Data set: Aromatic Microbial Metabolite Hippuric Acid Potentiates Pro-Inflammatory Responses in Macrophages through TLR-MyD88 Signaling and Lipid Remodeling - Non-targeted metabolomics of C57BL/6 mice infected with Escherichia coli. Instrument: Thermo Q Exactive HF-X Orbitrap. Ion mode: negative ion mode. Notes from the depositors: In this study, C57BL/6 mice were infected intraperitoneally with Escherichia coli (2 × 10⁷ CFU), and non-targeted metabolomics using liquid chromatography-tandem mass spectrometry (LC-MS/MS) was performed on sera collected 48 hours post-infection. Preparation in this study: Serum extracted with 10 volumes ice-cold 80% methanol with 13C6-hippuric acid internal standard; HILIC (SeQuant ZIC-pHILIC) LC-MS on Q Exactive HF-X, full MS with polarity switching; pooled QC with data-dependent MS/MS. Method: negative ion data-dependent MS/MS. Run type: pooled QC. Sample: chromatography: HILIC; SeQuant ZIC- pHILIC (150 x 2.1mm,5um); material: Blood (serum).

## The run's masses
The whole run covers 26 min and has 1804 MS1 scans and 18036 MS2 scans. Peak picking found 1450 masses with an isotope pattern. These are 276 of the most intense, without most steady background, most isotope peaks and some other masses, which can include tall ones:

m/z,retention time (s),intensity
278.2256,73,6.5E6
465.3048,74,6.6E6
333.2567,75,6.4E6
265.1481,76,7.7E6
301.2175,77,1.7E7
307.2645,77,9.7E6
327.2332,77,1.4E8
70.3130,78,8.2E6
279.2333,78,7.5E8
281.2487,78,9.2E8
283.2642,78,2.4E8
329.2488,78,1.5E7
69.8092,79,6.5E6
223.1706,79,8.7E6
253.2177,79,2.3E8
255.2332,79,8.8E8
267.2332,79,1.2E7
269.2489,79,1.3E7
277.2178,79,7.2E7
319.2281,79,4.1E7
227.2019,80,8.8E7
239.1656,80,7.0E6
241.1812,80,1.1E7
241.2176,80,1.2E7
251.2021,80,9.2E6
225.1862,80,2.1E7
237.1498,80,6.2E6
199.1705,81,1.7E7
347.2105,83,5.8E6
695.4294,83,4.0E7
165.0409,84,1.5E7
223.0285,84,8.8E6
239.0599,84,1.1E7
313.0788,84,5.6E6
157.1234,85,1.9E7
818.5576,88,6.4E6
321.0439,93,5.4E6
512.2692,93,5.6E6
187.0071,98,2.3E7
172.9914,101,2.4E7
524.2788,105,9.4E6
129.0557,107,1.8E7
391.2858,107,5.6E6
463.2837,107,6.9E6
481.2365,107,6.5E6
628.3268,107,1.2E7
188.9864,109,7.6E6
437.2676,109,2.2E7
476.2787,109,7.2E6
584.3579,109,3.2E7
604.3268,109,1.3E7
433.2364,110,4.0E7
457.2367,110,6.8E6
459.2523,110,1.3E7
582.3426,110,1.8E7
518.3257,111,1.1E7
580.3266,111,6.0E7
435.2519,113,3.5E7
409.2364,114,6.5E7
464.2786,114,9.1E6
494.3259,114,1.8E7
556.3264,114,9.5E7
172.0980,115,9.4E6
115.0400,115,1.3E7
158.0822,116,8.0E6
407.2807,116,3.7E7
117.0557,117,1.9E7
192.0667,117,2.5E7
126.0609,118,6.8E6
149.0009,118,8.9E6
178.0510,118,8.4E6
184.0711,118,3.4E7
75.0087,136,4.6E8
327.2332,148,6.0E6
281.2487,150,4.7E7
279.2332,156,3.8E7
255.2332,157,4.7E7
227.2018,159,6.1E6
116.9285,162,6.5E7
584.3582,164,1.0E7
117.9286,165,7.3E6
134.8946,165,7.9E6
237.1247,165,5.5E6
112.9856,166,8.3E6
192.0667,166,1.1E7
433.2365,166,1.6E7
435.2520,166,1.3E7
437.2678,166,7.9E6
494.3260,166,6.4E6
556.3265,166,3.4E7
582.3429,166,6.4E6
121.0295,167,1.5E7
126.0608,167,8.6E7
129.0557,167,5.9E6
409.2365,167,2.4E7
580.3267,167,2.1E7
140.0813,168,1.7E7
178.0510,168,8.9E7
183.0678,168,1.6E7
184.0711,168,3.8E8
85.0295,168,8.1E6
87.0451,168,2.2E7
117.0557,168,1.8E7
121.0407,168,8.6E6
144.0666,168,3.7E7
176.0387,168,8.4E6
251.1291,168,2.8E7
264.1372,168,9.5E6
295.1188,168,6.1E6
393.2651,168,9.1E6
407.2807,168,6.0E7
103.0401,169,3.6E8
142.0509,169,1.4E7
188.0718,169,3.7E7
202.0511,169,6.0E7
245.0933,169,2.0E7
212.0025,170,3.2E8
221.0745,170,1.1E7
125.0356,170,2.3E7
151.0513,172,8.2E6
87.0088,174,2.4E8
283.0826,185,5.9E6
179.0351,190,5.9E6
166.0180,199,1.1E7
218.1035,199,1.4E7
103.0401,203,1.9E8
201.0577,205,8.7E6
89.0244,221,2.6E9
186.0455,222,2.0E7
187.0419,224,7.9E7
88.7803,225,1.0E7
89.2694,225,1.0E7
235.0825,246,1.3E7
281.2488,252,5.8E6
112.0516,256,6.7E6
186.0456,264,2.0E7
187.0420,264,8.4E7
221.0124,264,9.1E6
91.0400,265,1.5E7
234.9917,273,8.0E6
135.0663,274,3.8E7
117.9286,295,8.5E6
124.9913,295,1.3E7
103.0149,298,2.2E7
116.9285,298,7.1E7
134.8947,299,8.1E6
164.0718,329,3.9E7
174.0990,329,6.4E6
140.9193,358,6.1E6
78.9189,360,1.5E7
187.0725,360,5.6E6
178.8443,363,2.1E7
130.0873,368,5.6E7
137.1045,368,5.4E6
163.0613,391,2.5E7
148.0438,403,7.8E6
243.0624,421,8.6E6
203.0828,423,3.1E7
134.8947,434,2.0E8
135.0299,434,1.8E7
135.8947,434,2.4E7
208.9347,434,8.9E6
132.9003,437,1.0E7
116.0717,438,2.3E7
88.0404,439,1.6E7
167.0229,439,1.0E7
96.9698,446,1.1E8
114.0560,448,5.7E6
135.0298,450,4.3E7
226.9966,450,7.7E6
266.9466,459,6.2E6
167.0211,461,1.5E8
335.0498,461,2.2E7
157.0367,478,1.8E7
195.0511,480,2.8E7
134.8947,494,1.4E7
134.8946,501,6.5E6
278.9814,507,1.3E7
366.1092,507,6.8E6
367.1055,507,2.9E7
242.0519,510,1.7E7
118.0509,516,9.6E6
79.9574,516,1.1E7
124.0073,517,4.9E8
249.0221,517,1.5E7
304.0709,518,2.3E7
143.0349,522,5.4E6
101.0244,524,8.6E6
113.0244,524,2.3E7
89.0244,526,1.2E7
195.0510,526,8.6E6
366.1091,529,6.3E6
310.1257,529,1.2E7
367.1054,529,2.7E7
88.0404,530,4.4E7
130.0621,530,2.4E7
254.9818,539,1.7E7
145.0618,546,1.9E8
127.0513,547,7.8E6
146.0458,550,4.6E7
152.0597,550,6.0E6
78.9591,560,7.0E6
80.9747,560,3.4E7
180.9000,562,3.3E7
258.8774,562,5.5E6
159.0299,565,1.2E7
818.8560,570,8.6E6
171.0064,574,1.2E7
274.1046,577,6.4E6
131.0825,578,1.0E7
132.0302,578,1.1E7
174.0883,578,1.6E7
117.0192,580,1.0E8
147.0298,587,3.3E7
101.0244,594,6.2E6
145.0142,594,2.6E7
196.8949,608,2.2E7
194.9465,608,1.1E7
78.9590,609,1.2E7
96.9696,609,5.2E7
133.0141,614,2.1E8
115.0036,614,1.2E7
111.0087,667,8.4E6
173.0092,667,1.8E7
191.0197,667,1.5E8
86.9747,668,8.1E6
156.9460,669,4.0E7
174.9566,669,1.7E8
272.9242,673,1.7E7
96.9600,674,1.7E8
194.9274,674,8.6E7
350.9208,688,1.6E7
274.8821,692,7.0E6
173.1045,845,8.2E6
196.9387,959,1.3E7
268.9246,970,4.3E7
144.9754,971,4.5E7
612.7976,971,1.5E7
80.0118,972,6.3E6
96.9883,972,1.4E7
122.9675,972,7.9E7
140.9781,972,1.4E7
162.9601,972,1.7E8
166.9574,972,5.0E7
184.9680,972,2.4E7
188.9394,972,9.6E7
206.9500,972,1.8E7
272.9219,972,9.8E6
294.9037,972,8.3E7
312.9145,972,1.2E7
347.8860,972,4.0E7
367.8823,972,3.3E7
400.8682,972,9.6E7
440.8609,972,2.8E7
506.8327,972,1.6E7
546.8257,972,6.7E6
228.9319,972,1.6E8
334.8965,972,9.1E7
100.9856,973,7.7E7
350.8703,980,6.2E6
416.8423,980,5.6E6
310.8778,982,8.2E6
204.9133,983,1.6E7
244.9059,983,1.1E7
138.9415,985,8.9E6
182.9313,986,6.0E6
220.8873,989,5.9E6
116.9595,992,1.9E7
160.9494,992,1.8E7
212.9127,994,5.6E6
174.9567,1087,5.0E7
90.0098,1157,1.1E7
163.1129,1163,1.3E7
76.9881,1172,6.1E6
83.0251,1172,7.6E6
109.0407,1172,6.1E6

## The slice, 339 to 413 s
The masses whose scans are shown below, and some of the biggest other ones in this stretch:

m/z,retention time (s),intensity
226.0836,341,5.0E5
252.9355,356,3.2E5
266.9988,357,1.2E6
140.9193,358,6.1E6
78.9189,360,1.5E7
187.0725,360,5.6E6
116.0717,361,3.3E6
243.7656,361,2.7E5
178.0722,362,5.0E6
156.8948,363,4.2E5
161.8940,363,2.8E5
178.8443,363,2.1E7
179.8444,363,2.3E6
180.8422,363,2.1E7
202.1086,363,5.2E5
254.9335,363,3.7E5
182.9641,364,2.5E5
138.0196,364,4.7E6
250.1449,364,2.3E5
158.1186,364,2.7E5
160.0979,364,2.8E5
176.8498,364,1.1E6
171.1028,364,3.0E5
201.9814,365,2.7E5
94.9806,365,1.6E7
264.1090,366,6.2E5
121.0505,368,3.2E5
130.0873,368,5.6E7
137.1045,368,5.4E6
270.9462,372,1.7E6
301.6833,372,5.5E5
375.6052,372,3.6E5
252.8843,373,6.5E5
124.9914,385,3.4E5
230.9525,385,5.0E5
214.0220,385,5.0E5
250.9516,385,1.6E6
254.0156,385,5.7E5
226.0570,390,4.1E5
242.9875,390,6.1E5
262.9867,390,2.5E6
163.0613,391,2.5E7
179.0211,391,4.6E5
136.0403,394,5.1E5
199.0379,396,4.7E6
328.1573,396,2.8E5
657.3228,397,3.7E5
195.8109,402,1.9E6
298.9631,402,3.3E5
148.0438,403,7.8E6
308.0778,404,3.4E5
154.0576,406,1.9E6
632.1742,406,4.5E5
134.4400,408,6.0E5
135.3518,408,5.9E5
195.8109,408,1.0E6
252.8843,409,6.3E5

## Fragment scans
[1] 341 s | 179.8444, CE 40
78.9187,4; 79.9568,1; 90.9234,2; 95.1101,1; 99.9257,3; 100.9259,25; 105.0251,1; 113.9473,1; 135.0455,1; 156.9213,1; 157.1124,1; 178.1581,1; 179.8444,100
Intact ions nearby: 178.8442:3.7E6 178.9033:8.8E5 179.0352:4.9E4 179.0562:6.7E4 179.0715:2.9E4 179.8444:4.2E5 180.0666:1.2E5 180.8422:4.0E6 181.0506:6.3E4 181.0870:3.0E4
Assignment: Reads as inorganic or metal-containing ion.

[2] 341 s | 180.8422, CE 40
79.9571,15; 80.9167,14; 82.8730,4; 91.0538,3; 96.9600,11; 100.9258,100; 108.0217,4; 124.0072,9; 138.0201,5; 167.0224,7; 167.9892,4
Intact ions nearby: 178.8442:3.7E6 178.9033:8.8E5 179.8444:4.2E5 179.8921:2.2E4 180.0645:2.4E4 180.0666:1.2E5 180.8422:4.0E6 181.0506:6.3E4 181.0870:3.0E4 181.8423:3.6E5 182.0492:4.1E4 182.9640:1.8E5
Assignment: Reads as inorganic or metal-containing ion.

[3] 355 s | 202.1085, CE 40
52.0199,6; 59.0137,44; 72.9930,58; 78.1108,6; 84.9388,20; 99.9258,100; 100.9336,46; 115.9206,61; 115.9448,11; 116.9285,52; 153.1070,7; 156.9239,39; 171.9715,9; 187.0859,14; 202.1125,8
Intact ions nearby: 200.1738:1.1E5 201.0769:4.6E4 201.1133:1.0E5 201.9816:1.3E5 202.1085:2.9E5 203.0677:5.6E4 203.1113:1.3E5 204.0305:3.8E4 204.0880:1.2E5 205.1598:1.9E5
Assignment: No formula scored well. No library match.

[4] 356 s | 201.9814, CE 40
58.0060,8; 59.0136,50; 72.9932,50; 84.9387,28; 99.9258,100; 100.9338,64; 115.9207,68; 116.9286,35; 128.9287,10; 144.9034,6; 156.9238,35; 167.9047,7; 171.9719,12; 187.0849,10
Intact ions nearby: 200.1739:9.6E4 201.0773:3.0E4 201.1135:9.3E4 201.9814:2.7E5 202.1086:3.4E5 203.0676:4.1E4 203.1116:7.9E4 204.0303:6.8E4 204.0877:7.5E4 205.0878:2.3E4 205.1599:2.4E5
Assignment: Reads as inorganic or metal-containing ion. The spectrum may be mixed.

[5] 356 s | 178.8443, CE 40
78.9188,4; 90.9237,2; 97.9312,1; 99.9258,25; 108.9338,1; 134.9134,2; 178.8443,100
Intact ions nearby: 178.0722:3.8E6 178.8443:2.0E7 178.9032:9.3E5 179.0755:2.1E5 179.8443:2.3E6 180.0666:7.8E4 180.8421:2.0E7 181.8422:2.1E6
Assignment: Reads as inorganic or metal-containing ion.

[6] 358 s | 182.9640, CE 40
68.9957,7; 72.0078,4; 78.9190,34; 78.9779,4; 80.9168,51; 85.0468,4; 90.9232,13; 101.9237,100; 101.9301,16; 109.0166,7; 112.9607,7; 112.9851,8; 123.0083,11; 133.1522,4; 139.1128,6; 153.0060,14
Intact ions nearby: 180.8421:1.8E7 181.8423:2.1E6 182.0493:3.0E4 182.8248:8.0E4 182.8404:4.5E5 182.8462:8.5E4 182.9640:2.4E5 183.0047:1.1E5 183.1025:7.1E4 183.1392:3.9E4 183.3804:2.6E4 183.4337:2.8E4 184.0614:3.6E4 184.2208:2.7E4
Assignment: Reads as inorganic or metal-containing ion. The spectrum may be mixed.

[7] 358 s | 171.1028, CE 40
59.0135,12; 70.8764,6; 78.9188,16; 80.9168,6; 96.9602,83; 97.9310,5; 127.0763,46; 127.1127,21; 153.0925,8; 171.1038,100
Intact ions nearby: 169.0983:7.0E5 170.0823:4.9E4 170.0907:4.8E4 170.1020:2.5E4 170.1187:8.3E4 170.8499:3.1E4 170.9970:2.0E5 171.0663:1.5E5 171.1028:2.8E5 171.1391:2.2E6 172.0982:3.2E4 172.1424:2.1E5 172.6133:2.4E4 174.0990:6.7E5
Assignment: Assigned ions: 127.1127 C8H15O-, 127.0763 C7H11O2-. Ion formula probably C9H15O3-. The spectrum may be mixed.

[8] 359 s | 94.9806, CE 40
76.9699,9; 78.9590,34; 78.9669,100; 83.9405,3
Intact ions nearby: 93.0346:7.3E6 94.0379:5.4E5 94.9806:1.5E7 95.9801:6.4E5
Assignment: Reads as inorganic or metal-containing ion.

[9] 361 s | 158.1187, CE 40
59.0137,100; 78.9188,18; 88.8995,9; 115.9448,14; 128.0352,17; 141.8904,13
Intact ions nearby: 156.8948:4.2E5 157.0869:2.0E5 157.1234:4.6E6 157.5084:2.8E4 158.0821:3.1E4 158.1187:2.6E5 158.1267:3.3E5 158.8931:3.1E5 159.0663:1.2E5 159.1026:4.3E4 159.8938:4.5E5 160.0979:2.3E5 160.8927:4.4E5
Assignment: Formula candidates: C8H16NO2- 0.29. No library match. The spectrum may be mixed.

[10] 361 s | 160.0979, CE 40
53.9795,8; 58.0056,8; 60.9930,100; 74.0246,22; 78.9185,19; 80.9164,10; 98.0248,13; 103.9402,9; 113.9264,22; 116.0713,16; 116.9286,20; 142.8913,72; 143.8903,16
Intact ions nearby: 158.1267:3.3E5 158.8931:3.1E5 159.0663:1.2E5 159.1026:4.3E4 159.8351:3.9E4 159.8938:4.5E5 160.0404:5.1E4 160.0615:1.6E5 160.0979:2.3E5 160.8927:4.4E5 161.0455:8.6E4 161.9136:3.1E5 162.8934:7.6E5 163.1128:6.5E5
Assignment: Fragment formulas: 116.0713 C5H10NO2-, 74.0246 C2H4NO2-, 60.9930 CHO3-. C7H14NO3-; most likely C7H15NO3 as [M-H]-. No structure assigned. The spectrum may be mixed.

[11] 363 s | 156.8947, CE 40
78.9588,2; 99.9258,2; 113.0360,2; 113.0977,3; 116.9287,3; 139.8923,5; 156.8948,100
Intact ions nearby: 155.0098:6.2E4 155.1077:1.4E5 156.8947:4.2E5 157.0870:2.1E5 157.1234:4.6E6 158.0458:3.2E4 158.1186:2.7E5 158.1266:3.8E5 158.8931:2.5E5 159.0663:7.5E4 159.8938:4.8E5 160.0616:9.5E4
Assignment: Reads as inorganic or metal-containing ion. The spectrum may be mixed.

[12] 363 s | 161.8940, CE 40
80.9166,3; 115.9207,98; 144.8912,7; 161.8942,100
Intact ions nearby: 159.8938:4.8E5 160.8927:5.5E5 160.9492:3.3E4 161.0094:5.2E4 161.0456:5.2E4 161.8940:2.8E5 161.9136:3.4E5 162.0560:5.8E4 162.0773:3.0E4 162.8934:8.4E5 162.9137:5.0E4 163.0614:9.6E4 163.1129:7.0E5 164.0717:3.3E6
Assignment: Reads as inorganic or metal-containing ion. The spectrum may be mixed.

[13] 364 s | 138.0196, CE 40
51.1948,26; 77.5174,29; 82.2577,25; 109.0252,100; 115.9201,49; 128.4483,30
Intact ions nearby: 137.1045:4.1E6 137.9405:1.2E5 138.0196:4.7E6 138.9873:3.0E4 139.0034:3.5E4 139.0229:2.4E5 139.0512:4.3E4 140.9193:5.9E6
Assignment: Ion formula probably C6H4NO3-. Much of the strong signal is not assigned to this ion.

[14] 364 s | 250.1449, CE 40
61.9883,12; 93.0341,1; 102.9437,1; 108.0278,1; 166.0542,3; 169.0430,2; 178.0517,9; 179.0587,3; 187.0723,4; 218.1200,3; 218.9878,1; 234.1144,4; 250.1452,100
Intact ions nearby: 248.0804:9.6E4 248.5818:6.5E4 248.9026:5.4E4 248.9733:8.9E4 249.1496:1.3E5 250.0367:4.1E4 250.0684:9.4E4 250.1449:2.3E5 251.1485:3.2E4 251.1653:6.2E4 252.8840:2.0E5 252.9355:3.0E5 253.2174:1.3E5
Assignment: Ion formula probably C14H20NO3-.

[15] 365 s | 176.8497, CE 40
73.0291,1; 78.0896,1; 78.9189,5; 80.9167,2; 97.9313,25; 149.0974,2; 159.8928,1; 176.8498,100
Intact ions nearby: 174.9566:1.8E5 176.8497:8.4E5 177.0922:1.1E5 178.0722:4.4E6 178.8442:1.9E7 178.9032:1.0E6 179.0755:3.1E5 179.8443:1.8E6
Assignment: Reads as inorganic or metal-containing ion.

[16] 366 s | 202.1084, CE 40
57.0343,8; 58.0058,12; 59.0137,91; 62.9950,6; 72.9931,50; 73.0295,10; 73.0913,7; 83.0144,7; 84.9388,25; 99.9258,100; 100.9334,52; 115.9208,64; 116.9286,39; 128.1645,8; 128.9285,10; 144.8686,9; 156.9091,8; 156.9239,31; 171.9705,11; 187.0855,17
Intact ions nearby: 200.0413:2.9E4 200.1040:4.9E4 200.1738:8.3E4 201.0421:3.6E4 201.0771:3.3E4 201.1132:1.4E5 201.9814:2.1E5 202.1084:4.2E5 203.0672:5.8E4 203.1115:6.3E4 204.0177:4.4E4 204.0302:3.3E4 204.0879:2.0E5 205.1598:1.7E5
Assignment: Ion formula C9H16NO4-; adduct and structure open. Much of the strong signal is not assigned to this ion.

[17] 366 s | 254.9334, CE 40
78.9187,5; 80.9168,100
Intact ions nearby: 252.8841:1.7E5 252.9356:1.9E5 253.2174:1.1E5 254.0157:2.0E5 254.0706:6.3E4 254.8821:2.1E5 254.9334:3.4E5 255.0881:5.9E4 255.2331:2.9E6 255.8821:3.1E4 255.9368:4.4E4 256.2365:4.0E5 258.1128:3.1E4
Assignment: Ion formula probably C6H6BrO6-. The selected precursor is its M+2 isotope peak. The spectrum may be mixed.

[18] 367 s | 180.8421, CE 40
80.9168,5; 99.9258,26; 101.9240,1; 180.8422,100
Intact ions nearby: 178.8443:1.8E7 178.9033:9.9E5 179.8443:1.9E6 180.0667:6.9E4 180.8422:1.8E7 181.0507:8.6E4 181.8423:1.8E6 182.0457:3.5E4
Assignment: Reads as inorganic or metal-containing ion.

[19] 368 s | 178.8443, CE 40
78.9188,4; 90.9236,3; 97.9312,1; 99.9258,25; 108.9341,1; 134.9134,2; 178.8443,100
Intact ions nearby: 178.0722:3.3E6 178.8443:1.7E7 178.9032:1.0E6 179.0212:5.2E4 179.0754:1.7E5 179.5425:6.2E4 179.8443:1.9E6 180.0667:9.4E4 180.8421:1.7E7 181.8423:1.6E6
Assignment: Reads as inorganic or metal-containing ion.

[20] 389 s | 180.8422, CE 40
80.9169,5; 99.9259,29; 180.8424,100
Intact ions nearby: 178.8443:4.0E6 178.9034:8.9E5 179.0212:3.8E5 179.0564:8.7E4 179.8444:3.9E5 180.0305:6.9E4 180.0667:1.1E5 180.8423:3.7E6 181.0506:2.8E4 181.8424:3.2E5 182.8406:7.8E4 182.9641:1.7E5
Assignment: Reads as inorganic or metal-containing ion.

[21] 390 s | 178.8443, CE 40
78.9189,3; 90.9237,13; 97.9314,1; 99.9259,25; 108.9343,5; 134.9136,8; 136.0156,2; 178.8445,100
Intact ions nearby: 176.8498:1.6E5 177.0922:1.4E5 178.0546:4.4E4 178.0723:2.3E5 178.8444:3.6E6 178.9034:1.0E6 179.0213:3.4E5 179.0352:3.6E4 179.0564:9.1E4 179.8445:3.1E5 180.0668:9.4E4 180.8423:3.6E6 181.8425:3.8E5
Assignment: Reads as inorganic or metal-containing ion.

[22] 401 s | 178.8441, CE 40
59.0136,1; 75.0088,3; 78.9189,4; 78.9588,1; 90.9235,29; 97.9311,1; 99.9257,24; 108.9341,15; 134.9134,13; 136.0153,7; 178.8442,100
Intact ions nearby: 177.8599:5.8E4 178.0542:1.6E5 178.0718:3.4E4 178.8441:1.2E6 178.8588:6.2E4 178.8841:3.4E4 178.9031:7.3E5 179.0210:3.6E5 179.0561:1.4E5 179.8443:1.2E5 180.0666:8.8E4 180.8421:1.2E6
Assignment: Reads as inorganic or metal-containing ion. The spectrum may be mixed.

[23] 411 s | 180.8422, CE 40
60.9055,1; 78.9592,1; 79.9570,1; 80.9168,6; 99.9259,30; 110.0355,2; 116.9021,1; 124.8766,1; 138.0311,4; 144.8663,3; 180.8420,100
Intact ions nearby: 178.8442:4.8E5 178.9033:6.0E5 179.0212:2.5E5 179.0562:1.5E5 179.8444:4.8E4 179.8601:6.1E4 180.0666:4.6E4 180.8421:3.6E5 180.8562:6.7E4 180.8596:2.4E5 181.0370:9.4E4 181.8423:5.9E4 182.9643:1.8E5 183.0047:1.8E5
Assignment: Reads as inorganic or metal-containing ion. The spectrum may be mixed.

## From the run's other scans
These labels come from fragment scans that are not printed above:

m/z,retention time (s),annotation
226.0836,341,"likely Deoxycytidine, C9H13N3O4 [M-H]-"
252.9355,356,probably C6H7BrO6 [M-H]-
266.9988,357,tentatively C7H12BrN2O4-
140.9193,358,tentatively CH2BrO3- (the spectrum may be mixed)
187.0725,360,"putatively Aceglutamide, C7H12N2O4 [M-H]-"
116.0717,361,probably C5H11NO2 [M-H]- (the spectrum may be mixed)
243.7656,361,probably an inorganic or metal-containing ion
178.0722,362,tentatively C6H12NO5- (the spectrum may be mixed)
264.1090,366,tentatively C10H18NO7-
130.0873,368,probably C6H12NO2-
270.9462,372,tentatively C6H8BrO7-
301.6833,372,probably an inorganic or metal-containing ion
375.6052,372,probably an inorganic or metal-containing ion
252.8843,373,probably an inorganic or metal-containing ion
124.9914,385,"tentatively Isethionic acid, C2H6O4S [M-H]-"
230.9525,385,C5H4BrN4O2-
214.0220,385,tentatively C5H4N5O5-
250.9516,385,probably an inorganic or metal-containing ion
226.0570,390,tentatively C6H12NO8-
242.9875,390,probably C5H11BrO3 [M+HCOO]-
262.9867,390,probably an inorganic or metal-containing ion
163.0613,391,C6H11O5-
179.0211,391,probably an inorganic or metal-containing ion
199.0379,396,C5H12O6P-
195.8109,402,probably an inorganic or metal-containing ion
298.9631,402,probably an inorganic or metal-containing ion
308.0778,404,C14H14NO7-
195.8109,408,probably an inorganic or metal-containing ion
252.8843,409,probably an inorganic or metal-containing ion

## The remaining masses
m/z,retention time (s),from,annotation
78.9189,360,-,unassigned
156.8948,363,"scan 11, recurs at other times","probably an inorganic or metal-containing ion (perhaps background, or a peak's tail)"
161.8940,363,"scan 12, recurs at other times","probably an inorganic or metal-containing ion (perhaps background, or a peak's tail)"
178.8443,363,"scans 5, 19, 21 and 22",probably an inorganic or metal-containing ion
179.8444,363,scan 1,probably an inorganic or metal-containing ion
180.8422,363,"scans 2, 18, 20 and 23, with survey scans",probably an isotope peak of 178.8443
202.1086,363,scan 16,probably C9H16NO4- (the spectrum may be mixed)
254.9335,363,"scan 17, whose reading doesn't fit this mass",unassigned
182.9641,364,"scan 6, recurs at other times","probably an inorganic or metal-containing ion (perhaps background, or a peak's tail)"
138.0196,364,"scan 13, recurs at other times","tentatively C6H4NO3- (the spectrum may be mixed) (perhaps background, or a peak's tail)"
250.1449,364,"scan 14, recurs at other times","tentatively C14H20NO3- (perhaps background, or a peak's tail)"
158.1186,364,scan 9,unassigned
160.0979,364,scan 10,probably C7H15NO3 [M-H]- (the spectrum may be mixed)
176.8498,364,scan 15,probably an inorganic or metal-containing ion
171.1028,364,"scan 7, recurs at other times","tentatively C9H15O3- (the spectrum may be mixed) (perhaps background, or a peak's tail)"
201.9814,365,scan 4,probably an inorganic or metal-containing ion
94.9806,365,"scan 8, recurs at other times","probably an inorganic or metal-containing ion (perhaps background, or a peak's tail)"
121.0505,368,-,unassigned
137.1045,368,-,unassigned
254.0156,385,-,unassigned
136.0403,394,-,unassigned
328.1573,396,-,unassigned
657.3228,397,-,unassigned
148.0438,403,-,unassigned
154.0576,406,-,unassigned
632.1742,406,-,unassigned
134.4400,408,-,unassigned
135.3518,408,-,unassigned